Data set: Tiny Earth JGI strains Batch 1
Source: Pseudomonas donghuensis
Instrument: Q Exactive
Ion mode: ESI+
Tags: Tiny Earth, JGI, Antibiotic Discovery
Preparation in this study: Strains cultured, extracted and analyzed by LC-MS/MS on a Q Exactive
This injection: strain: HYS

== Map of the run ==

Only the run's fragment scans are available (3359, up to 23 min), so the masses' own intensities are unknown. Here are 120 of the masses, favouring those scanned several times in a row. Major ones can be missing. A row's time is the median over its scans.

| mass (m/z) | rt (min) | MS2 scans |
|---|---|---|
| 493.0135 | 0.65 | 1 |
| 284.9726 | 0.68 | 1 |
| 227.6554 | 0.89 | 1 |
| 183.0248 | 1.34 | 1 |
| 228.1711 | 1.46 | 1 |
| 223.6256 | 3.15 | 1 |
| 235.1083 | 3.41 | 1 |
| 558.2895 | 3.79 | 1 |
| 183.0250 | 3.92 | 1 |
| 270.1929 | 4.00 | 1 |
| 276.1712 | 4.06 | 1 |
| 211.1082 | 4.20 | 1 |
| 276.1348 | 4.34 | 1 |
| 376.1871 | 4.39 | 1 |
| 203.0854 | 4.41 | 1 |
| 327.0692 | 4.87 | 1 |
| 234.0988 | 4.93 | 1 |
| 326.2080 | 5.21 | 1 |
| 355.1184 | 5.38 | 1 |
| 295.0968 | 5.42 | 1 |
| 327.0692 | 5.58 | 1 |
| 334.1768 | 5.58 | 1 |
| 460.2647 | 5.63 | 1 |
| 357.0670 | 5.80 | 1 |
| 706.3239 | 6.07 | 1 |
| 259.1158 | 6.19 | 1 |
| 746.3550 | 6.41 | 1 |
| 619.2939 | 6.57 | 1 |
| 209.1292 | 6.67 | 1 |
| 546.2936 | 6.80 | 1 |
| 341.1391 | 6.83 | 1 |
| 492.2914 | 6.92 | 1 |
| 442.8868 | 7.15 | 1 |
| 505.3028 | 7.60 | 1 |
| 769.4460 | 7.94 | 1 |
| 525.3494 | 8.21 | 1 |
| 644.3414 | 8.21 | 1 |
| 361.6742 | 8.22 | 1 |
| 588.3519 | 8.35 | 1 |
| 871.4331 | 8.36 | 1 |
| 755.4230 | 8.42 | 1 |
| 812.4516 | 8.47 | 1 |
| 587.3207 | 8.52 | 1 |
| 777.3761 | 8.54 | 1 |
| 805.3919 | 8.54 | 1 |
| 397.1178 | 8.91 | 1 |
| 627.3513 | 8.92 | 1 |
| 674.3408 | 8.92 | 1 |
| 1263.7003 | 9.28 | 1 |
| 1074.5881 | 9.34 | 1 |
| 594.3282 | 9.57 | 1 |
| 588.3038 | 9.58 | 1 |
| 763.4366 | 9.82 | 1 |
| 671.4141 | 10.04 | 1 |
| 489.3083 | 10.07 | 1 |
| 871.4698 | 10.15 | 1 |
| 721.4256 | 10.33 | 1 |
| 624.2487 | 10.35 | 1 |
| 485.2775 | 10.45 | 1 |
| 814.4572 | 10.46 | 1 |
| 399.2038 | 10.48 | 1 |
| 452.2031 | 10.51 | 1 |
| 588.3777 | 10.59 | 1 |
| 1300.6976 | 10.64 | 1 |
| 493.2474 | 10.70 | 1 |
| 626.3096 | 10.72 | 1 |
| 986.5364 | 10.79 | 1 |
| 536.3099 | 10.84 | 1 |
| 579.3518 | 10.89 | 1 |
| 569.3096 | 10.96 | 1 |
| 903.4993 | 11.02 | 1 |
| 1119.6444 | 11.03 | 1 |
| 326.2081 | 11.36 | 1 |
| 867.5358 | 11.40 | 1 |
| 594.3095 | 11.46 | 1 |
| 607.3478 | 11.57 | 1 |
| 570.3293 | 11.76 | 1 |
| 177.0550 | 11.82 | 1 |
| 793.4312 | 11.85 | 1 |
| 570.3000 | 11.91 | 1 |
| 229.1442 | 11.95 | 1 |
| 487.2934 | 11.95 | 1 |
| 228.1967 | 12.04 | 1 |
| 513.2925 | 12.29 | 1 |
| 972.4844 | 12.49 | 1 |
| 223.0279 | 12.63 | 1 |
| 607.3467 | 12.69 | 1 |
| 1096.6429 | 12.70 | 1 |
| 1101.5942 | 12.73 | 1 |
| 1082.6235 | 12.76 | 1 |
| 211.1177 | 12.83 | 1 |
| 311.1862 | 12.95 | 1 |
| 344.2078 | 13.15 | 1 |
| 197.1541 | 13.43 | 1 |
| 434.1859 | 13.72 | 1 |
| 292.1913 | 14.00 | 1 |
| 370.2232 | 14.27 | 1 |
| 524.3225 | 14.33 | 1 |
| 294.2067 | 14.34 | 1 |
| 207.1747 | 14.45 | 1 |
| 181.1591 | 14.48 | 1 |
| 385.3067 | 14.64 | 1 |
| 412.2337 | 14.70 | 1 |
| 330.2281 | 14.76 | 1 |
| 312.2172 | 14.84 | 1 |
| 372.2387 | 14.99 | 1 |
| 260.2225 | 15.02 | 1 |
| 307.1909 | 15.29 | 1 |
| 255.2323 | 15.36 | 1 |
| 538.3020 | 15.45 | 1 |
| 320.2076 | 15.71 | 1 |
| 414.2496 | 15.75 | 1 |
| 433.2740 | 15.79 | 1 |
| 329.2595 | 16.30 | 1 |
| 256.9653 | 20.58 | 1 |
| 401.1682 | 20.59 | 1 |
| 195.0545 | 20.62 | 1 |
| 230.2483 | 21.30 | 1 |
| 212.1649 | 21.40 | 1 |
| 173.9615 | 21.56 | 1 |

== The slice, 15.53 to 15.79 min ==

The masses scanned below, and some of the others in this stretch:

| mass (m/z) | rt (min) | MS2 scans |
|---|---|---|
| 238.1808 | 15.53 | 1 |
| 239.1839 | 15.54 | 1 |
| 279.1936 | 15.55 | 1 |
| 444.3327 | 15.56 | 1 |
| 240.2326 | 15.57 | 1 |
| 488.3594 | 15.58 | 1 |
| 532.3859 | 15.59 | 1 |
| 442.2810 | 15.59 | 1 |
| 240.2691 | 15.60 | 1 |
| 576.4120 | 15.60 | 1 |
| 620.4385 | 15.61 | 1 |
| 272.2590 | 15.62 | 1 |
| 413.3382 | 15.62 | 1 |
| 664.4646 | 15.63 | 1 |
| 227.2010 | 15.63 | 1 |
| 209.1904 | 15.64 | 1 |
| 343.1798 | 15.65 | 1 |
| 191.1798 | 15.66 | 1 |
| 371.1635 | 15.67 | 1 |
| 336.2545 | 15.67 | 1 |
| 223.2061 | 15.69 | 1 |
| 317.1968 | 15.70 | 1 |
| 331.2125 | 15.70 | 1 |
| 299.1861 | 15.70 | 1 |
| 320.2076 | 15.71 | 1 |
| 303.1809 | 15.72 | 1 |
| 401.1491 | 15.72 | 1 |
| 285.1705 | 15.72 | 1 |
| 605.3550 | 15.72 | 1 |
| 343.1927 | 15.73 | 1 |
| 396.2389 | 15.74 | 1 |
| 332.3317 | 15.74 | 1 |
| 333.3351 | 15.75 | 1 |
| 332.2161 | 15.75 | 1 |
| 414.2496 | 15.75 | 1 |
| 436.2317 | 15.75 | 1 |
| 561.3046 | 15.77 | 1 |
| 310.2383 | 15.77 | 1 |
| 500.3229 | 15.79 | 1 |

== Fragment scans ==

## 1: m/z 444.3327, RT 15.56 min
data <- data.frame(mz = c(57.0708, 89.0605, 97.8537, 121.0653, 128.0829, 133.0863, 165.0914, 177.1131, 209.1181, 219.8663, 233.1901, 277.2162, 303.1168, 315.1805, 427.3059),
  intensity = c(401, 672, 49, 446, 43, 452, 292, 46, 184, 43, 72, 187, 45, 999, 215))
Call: [M+NH4]+ of C24H42O6, probably CC(C)(C)CC(C)(C)c1ccc(OCCOCCOCCOCCOCCO)cc1. Estimated probability 0.77. Class: Benzene and substituted derivatives.
Ranked candidates for C24H42O6 [M+NH4]+: CC(C)(C)CC(C)(C)c1ccc(OCCOCCOCCOCCOCCO)cc1 0.77; not listed 0.23
Peak assignments: 427.3059: C24H43O6+ loss of NH3; 315.1805: C16H27O6+ (*c1ccc(OCCOCCOCCOCCOCCO)cc1); 233.1901: C16H25O+ (*CCOc1ccc(C(C)(C)CC(C)(C)C)cc1); 209.1181: C12H17O3+; 165.0914: C10H13O2+; 121.0653: C8H9O+; 57.0708: C4H9+ (*C(C)(C)C)

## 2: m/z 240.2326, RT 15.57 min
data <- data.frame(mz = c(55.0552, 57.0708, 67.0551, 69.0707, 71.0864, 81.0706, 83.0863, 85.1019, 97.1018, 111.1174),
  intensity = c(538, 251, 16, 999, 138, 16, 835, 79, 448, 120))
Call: Ion formula C15H30NO+; adduct and structure open. Estimated probability 1.00.
Peak assignments: 111.1174: C8H15+; 97.1018: C7H13+; 85.1019: C6H13+; 83.0863: C6H11+; 71.0864: C5H11+; 69.0707: C5H9+; 57.0708: C4H9+; 55.0552: C4H7+

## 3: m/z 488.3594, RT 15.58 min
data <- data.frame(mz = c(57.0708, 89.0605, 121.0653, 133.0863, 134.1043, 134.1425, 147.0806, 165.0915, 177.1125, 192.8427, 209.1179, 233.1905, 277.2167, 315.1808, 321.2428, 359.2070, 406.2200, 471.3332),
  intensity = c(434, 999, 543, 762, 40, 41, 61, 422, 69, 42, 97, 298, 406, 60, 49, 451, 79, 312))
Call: [M+NH4]+ of C26H46O7, probably CC(C)(C)CC(C)(C)c1ccc(OCCOCCOCCOCCOCCOCCO)cc1. Estimated probability 0.78. Class: Benzene and substituted derivatives.
Ranked candidates for C26H46O7 [M+NH4]+: CC(C)(C)CC(C)(C)c1ccc(OCCOCCOCCOCCOCCOCCO)cc1 0.78; not listed 0.22
Peak assignments: 471.3332: C26H47O7+ loss of NH3; 359.2070: C18H31O7+ (*c1ccc(OCCOCCOCCOCCOCCOCCO)cc1); 315.1808: C16H27O6+; 233.1905: C16H25O+ (*CCOc1ccc(C(C)(C)CC(C)(C)C)cc1); 209.1179: C12H17O3+; 165.0915: C10H13O2+; 147.0806: C10H11O+; 121.0653: C8H9O+; 57.0708: C4H9+ (*C(C)(C)C)

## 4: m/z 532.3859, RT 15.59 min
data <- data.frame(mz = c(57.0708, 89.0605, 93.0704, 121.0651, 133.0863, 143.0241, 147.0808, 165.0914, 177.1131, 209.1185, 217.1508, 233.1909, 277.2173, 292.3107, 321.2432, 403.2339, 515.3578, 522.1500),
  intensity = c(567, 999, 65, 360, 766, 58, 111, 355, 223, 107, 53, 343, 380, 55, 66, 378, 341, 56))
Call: [M+NH4]+ of C28H50O8, probably CC(C)(C)CC(C)(C)c1ccc(OCCOCCOCCOCCOCCOCCOCCO)cc1. Estimated probability 0.76. Class: Benzene and substituted derivatives.
Ranked candidates for C28H50O8 [M+NH4]+: CC(C)(C)CC(C)(C)c1ccc(OCCOCCOCCOCCOCCOCCOCCO)cc1 0.76; not listed 0.24
Peak assignments: 403.2339: C20H35O8+ (*c1ccc(OCCOCCOCCOCCOCCOCCOCCO)cc1); 277.2173: C18H29O2+ (*CCOCCOc1ccc(C(C)(C)CC(C)(C)C)cc1); 233.1909: C16H25O+ (*CCOc1ccc(C(C)(C)CC(C)(C)C)cc1); 209.1185: C12H17O3+; 165.0914: C10H13O2+; 147.0808: C10H11O+; 121.0651: C8H9O+; 93.0704: C7H9+; 57.0708: C4H9+ (*C(C)(C)C)

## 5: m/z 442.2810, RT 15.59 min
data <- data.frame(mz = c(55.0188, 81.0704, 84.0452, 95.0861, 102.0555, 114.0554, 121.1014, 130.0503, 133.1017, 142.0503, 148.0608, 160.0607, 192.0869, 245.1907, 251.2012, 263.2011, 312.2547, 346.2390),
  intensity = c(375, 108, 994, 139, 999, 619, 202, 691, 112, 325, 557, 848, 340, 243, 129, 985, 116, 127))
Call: Ion C23H40NO7+, likely [M+H]+ of C23H39NO7; structure open. Estimated probability 0.96. Class: Carboxylic acids and derivatives.
Peak assignments: 346.2390: C21H32NO3+; 312.2547: C18H34NO3+; 263.2011: C17H27O2+; 251.2012: C16H27O2+; 245.1907: C17H25O+; 192.0869: C7H14NO5+; 160.0607: C6H10NO4+; 148.0608: C5H10NO4+; 142.0503: C6H8NO3+; 133.1017: C10H13+; 130.0503: C5H8NO3+; 121.1014: C9H13+; 114.0554: C5H8NO2+; 102.0555: C4H8NO2+; 95.0861: C7H11+; 84.0452: C4H6NO+; 81.0704: C6H9+; 55.0188: C3H3O+

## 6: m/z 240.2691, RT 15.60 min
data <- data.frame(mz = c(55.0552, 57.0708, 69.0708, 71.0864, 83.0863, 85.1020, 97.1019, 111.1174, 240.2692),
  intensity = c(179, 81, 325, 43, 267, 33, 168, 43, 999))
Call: Ion formula C16H34N+; adduct and structure open. Estimated probability 1.00.
Peak assignments: 240.2692: precursor; 111.1174: C8H15+; 97.1019: C7H13+; 85.1020: C6H13+; 83.0863: C6H11+; 71.0864: C5H11+; 69.0708: C5H9+; 57.0708: C4H9+; 55.0552: C4H7+

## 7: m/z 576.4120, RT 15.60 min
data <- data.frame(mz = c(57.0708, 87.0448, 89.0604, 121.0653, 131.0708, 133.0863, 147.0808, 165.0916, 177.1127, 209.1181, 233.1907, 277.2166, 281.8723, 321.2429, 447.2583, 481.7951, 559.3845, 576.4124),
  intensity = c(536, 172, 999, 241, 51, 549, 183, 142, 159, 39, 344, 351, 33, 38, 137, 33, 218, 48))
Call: Tentatively Anapoe-X-114, CC(C)(C)CC(C)(C)c1ccc(OCCOCCOCCOCCOCCOCCOCCOCCO)cc1 (C30H54O9, [M+NH4]+). Estimated probability 0.53.
Ranked candidates for C30H54O9 [M+NH4]+: Anapoe-X-114, CC(C)(C)CC(C)(C)c1ccc(OCCOCCOCCOCCOCCOCCOCCOCCO)cc1 0.53; CCCCCCCCc1ccc(OCCOCCOCCOCCOCCOCCOCCOCCO)cc1 0.11; not listed 0.36
Peak assignments: 576.4124: precursor; 559.3845: C30H55O9+ loss of NH3; 277.2166: C18H29O2+; 233.1907: C16H25O+; 177.1127: C8H17O4+; 165.0916: C10H13O2+; 147.0808: C10H11O+; 133.0863: C6H13O3+; 131.0708: C6H11O3+; 121.0653: C8H9O+; 89.0604: C4H9O2+; 87.0448: C4H7O2+; 57.0708: C4H9+

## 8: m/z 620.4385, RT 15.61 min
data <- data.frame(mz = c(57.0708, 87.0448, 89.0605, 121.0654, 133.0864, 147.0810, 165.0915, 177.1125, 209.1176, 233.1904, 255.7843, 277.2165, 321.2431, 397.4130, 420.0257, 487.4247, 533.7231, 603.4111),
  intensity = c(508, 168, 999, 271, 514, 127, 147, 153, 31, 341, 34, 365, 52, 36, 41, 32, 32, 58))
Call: Ion C32H62NO10+, likely [M+NH4]+ of C32H58O10; structure open. Estimated probability 0.98.
Ranked candidates for C32H58O10 [M+NH4]+: Igepal CA, CC(C)(C)CC(C)(C)c1ccc(OCCOCCOCCOCCOCCOCCOCCOCCOCCO)cc1 0.48; CCCCCCCCc1ccc(OCCOCCOCCOCCOCCOCCOCCOCCOCCO)cc1 0.10; not listed 0.42
Peak assignments: 603.4111: C32H59O10+ loss of NH3; 321.2431: C20H33O3+; 277.2165: C18H29O2+; 233.1904: C16H25O+; 177.1125: C8H17O4+; 165.0915: C10H13O2+; 147.0810: C10H11O+; 133.0864: C6H13O3+; 121.0654: C8H9O+; 89.0605: C4H9O2+; 87.0448: C4H7O2+; 57.0708: C4H9+

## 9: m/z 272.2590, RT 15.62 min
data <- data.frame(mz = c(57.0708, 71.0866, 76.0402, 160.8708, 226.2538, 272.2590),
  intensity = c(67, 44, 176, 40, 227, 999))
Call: Ion C16H34NO2+, likely [M+H]+ of C16H33NO2; structure open. Estimated probability 0.89. Class: Carboxylic acids and derivatives.
Peak assignments: 272.2590: precursor; 226.2538: C15H32N+ loss of CH2O2; 76.0402: C2H6NO2+; 71.0866: C5H11+; 57.0708: C4H9+

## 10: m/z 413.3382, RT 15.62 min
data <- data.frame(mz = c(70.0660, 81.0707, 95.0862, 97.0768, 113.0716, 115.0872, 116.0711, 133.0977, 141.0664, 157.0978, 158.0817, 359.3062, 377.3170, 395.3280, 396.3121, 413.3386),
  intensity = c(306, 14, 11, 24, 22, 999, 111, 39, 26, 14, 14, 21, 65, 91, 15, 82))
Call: Ion C23H45N2O4+, likely [M+H]+ of C23H44N2O4; structure open. Estimated probability 0.92. Class: Carboxylic acids and derivatives.
Peak assignments: 413.3386: precursor; 395.3280: C23H43N2O3+ loss of H2O; 377.3170: C23H41N2O2+ loss of 2 H2O; 116.0711: C5H10NO2+; 115.0872: C5H11N2O+; 70.0660: C4H8N+

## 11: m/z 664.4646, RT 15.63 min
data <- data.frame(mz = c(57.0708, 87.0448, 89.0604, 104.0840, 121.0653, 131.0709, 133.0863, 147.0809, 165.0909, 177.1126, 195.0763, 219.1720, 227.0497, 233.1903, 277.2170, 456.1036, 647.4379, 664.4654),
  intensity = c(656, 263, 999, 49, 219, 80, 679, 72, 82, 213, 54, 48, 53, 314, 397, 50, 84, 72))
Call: Ion C34H66NO11+, likely [M+NH4]+ of C34H62O11; structure open. Estimated probability 0.97.
Ranked candidates for C34H62O11 [M+NH4]+: Oxtoxynol-10, CC(C)(C)CC(C)(C)c1ccc(OCCOCCOCCOCCOCCOCCOCCOCCOCCOCCO)cc1 0.48; CCCCCCCCc1ccc(OCCOCCOCCOCCOCCOCCOCCOCCOCCOCCO)cc1 0.10; not listed 0.42
Peak assignments: 664.4654: precursor; 647.4379: C34H63O11+ loss of NH3; 277.2170: C18H29O2+; 233.1903: C16H25O+; 177.1126: C8H17O4+; 165.0909: C10H13O2+; 147.0809: C10H11O+; 133.0863: C6H13O3+; 131.0709: C6H11O3+; 121.0653: C8H9O+; 89.0604: C4H9O2+; 87.0448: C4H7O2+; 57.0708: C4H9+

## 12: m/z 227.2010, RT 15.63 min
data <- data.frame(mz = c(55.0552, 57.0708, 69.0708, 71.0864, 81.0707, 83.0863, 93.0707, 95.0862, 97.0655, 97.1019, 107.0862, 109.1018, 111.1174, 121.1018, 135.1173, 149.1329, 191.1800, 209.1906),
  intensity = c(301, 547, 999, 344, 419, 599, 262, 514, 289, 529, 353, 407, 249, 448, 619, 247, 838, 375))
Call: Ion formula C14H27O2+; adduct and structure open. Estimated probability 1.00.
Peak assignments: 209.1906: C14H25O+ loss of H2O; 191.1800: C14H23+ loss of 2 H2O; 149.1329: C11H17+; 121.1018: C9H13+; 111.1174: C8H15+; 109.1018: C8H13+; 107.0862: C8H11+; 97.1019: C7H13+; 97.0655: C6H9O+; 95.0862: C7H11+; 93.0707: C7H9+; 83.0863: C6H11+; 81.0707: C6H9+; 71.0864: C5H11+; 69.0708: C5H9+; 57.0708: C4H9+; 55.0552: C4H7+

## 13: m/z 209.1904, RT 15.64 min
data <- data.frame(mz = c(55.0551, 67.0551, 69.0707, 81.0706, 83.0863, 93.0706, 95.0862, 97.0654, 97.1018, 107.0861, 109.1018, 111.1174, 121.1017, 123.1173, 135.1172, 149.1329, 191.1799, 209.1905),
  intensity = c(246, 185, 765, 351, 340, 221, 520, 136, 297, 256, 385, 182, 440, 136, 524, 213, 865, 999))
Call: Ion formula C14H25O+; adduct and structure open. Estimated probability 1.00. Class: Fatty Acyls.
Peak assignments: 209.1905: precursor; 191.1799: C14H23+ loss of H2O; 149.1329: C11H17+ loss of C3H8O; 135.1172: C10H15+ loss of C4H10O; 123.1173: C9H15+ loss of C5H10O; 121.1017: C9H13+ loss of C5H12O; 111.1174: C8H15+ loss of C6H10O; 109.1018: C8H13+; 107.0861: C8H11+; 97.1018: C7H13+; 97.0654: C6H9O+; 95.0862: C7H11+; 93.0706: C7H9+; 83.0863: C6H11+; 81.0706: C6H9+; 69.0707: C5H9+; 67.0551: C5H7+; 55.0551: C4H7+

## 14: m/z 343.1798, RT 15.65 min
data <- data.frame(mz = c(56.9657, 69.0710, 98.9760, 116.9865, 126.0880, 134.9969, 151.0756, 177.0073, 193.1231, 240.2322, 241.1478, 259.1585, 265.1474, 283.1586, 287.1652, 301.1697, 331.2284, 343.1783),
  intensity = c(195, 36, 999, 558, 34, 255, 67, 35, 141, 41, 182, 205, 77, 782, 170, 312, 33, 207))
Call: Mass differences fit C2H2O to 301.1697, C2H4O2 to 283.1586. No confident formula. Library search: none.

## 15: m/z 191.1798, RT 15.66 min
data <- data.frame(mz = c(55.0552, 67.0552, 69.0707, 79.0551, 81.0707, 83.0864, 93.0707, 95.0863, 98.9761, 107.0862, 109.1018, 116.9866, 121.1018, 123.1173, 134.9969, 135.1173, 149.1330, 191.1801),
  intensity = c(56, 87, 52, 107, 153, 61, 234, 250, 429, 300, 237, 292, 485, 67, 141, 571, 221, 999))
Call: Ion formula probably C14H23+. Estimated probability 0.73.
Peak assignments: 191.1801: precursor; 149.1330: C11H17+ loss of C3H6; 135.1173: C10H15+ loss of C4H8; 123.1173: C9H15+ loss of C5H8; 121.1018: C9H13+ loss of C5H10; 109.1018: C8H13+ loss of C6H10; 107.0862: C8H11+ loss of C6H12; 95.0863: C7H11+ loss of C7H12; 93.0707: C7H9+ loss of C7H14; 83.0864: C6H11+; 81.0707: C6H9+; 79.0551: C6H7+; 69.0707: C5H9+; 67.0552: C5H7+; 55.0552: C4H7+

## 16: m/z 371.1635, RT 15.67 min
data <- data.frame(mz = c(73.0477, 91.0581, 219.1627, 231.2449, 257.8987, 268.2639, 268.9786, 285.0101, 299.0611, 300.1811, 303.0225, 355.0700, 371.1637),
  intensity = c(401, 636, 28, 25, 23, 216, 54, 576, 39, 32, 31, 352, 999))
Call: Likely siloxane background ion. Estimated probability 0.95.

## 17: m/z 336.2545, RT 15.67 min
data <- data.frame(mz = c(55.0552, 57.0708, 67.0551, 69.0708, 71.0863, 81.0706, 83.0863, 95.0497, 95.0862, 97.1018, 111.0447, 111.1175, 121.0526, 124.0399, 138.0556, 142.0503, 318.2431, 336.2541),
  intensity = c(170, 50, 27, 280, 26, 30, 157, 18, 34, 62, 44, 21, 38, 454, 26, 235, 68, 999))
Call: Ion formula C20H34NO3+; adduct and structure open. Estimated probability 1.00.
Peak assignments: 336.2541: precursor; 318.2431: C20H32NO2+ loss of H2O; 142.0503: C6H8NO3+; 138.0556: C7H8NO2+; 124.0399: C6H6NO2+; 111.1175: C8H15+; 111.0447: C6H7O2+; 97.1018: C7H13+; 95.0862: C7H11+; 83.0863: C6H11+; 81.0706: C6H9+; 71.0863: C5H11+; 69.0708: C5H9+; 67.0551: C5H7+; 57.0708: C4H9+; 55.0552: C4H7+

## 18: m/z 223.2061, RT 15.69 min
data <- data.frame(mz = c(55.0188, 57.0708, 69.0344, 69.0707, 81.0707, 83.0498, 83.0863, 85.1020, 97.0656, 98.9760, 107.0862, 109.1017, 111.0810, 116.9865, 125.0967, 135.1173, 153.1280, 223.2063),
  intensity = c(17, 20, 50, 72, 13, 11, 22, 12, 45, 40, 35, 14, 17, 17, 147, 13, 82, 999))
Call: Ion C15H27O+, likely [M+H]+ of C15H26O; structure open. Estimated probability 0.94.
Ranked candidates for C15H26O [M+H]+: 3-heptyl-5,5-dimethylcyclohex-2-en-1-one, CCCCCCCC1=CC(=O)CC(C)(C)C1 0.43; not listed 0.57
Peak assignments: 223.2063: precursor; 153.1280: C10H17O+ loss of C5H10; 135.1173: C10H15+ loss of C5H12O; 125.0967: C8H13O+ loss of C7H14; 111.0810: C7H11O+; 109.1017: C8H13+; 107.0862: C8H11+; 97.0656: C6H9O+; 85.1020: C6H13+; 83.0863: C6H11+; 83.0498: C5H7O+; 81.0707: C6H9+; 69.0707: C5H9+; 69.0344: C4H5O+; 57.0708: C4H9+; 55.0188: C3H3O+

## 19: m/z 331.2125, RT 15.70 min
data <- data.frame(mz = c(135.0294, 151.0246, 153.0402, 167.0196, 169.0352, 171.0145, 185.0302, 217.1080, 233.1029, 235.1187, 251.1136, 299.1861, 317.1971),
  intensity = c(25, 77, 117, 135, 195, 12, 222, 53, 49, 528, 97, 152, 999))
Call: Mass differences fit CH4O to 299.1861. Ranked ion formulas (unconfirmed): C17H31O6+ 0.69. Top candidate: [M+H]+ of C17H30O6. If C17H31O6+: assigned product ions: 317.1971 C16H29O6+, 299.1861 C16H27O5+, 235.1187 C10H19O6+, 233.1029 C10H17O6+, 217.1080 C10H17O5+, 153.0402 C4H9O6+, 151.0246 C4H7O6+. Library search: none.

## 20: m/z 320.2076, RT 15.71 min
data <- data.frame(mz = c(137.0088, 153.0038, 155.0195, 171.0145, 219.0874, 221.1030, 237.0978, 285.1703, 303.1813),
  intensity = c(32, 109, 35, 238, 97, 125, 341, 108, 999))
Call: Mass differences fit NH3 to 303.1813, H2O + NH3 to 285.1703. No confident formula. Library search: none.

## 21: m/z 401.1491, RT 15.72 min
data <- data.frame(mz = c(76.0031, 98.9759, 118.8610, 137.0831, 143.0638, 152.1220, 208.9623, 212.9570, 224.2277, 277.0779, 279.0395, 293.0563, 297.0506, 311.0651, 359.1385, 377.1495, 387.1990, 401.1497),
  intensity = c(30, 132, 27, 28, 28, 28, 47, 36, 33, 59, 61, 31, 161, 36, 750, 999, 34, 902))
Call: Likely metal adduct ion. Estimated probability 0.67.

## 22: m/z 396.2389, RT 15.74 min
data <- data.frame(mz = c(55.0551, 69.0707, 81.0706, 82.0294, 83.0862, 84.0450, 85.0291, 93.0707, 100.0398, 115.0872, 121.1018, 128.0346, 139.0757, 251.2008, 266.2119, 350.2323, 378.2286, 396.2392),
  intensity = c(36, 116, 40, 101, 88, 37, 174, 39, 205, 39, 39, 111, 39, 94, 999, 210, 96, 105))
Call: Ion formula C21H34NO6+; adduct and structure open. Estimated probability 0.97.
Peak assignments: 396.2392: precursor; 378.2286: C21H32NO5+ loss of H2O; 266.2119: C16H28NO2+; 251.2008: C16H27O2+; 128.0346: C5H6NO3+; 100.0398: C4H6NO2+; 85.0291: C4H5O2+; 83.0862: C6H11+; 82.0294: C4H4NO+; 81.0706: C6H9+; 69.0707: C5H9+

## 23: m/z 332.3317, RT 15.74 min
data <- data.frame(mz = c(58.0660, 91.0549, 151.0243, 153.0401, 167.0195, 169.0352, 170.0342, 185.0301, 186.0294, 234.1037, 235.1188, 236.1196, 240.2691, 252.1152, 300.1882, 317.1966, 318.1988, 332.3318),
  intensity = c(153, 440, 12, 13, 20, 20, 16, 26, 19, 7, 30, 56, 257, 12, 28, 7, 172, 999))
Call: Ion formula probably C23H42N+. Estimated probability 0.88. Class: Benzene and substituted derivatives. A better scan would help confirm this.
Peak assignments: 332.3318: precursor; 240.2691: C16H34N+ loss of C7H8; 91.0549: C7H7+; 58.0660: C3H8N+

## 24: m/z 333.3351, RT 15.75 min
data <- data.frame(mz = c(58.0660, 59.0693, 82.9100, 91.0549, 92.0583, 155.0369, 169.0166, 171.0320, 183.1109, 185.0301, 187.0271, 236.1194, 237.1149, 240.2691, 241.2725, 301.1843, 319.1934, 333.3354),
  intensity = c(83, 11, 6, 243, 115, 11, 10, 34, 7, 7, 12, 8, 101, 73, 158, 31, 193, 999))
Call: Ion formula probably C23H42N+. What was isolated is the M+1 isotope of that ion.

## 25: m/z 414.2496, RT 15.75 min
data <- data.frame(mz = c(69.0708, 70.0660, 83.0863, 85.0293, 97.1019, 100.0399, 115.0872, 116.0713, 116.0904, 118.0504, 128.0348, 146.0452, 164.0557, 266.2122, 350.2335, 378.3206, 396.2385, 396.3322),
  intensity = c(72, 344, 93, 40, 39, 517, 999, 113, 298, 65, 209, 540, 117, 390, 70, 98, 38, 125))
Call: Ion formula C21H36NO7+; adduct and structure open. Another ion of the same compound would help confirm this. Estimated probability 0.94.
Peak assignments: 350.2335: C20H32NO4+ loss of CH2O2 + H2O; 266.2122: C16H28NO2+; 164.0557: C5H10NO5+; 146.0452: C5H8NO4+; 128.0348: C5H6NO3+; 118.0504: C4H8NO3+; 116.0713: C5H10NO2+; 100.0399: C4H6NO2+; 83.0863: C6H11+; 70.0660: C4H8N+; 69.0708: C5H9+

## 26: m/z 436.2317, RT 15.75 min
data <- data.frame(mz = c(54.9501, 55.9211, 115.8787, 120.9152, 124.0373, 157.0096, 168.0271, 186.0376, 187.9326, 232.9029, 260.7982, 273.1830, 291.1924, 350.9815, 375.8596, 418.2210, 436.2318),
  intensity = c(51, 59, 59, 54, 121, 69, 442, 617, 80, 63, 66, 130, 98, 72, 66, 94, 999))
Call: Mass differences fit H2O to 418.2210. Ranked ion formulas (unconfirmed): C21H35NNaO7+ 0.31. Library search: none.

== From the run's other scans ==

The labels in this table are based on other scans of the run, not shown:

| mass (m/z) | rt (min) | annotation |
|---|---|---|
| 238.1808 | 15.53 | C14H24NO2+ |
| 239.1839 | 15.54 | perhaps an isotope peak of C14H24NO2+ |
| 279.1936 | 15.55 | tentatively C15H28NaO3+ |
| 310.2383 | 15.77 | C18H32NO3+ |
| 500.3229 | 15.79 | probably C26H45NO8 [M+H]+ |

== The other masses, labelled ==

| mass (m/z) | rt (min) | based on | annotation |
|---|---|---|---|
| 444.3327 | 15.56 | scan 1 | likely CC(C)(C)CC(C)(C)c1ccc(OCCOCCOCCOCCOCCO)cc1, C24H42O6 [M+NH4]+, usually a lab contaminant |
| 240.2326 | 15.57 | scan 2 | C15H30NO+ |
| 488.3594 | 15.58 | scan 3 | likely CC(C)(C)CC(C)(C)c1ccc(OCCOCCOCCOCCOCCOCCO)cc1, C26H46O7 [M+NH4]+, usually a lab contaminant |
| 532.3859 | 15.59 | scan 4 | likely CC(C)(C)CC(C)(C)c1ccc(OCCOCCOCCOCCOCCOCCOCCO)cc1, C28H50O8 [M+NH4]+, usually a lab contaminant |
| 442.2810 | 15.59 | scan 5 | probably C23H39NO7 [M+H]+ |
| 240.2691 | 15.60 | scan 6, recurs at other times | C16H34N+ (perhaps background, or a peak's tail) |
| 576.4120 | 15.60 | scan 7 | tentatively Anapoe-X-114, C30H54O9 [M+NH4]+, usually a lab contaminant |
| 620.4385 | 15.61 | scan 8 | probably C32H58O10 [M+NH4]+, in a PEG-type series, so probably a contaminant |
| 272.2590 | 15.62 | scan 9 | probably C16H33NO2 [M+H]+ |
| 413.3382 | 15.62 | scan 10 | probably C23H44N2O4 [M+H]+ |
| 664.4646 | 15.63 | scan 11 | probably C34H62O11 [M+NH4]+, in a PEG-type series, so probably a contaminant |
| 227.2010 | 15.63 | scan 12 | C14H27O2+ |
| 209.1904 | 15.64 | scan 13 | C14H25O+ |
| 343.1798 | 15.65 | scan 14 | unknown |
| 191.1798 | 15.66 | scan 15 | tentatively C14H23+ |
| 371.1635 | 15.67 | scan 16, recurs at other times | probably a siloxane background ion (perhaps background, or a peak's tail) |
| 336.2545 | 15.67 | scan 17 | C20H34NO3+ |
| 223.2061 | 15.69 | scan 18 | probably C15H26O [M+H]+ |
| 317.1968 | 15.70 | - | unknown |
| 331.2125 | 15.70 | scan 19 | unknown |
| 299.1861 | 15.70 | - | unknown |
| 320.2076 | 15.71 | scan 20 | unknown |
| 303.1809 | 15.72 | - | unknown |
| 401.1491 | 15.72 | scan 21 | probably a metal adduct ion |
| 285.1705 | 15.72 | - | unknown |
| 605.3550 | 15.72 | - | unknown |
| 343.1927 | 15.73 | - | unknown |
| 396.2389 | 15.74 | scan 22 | C21H34NO6+ |
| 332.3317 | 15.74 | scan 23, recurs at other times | tentatively C23H42N+ (perhaps background, or a peak's tail) |
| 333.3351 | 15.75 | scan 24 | perhaps an isotope peak of C23H42N+ |
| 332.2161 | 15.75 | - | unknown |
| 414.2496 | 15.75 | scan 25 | probably C21H36NO7+ |
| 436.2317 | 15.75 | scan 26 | unknown |
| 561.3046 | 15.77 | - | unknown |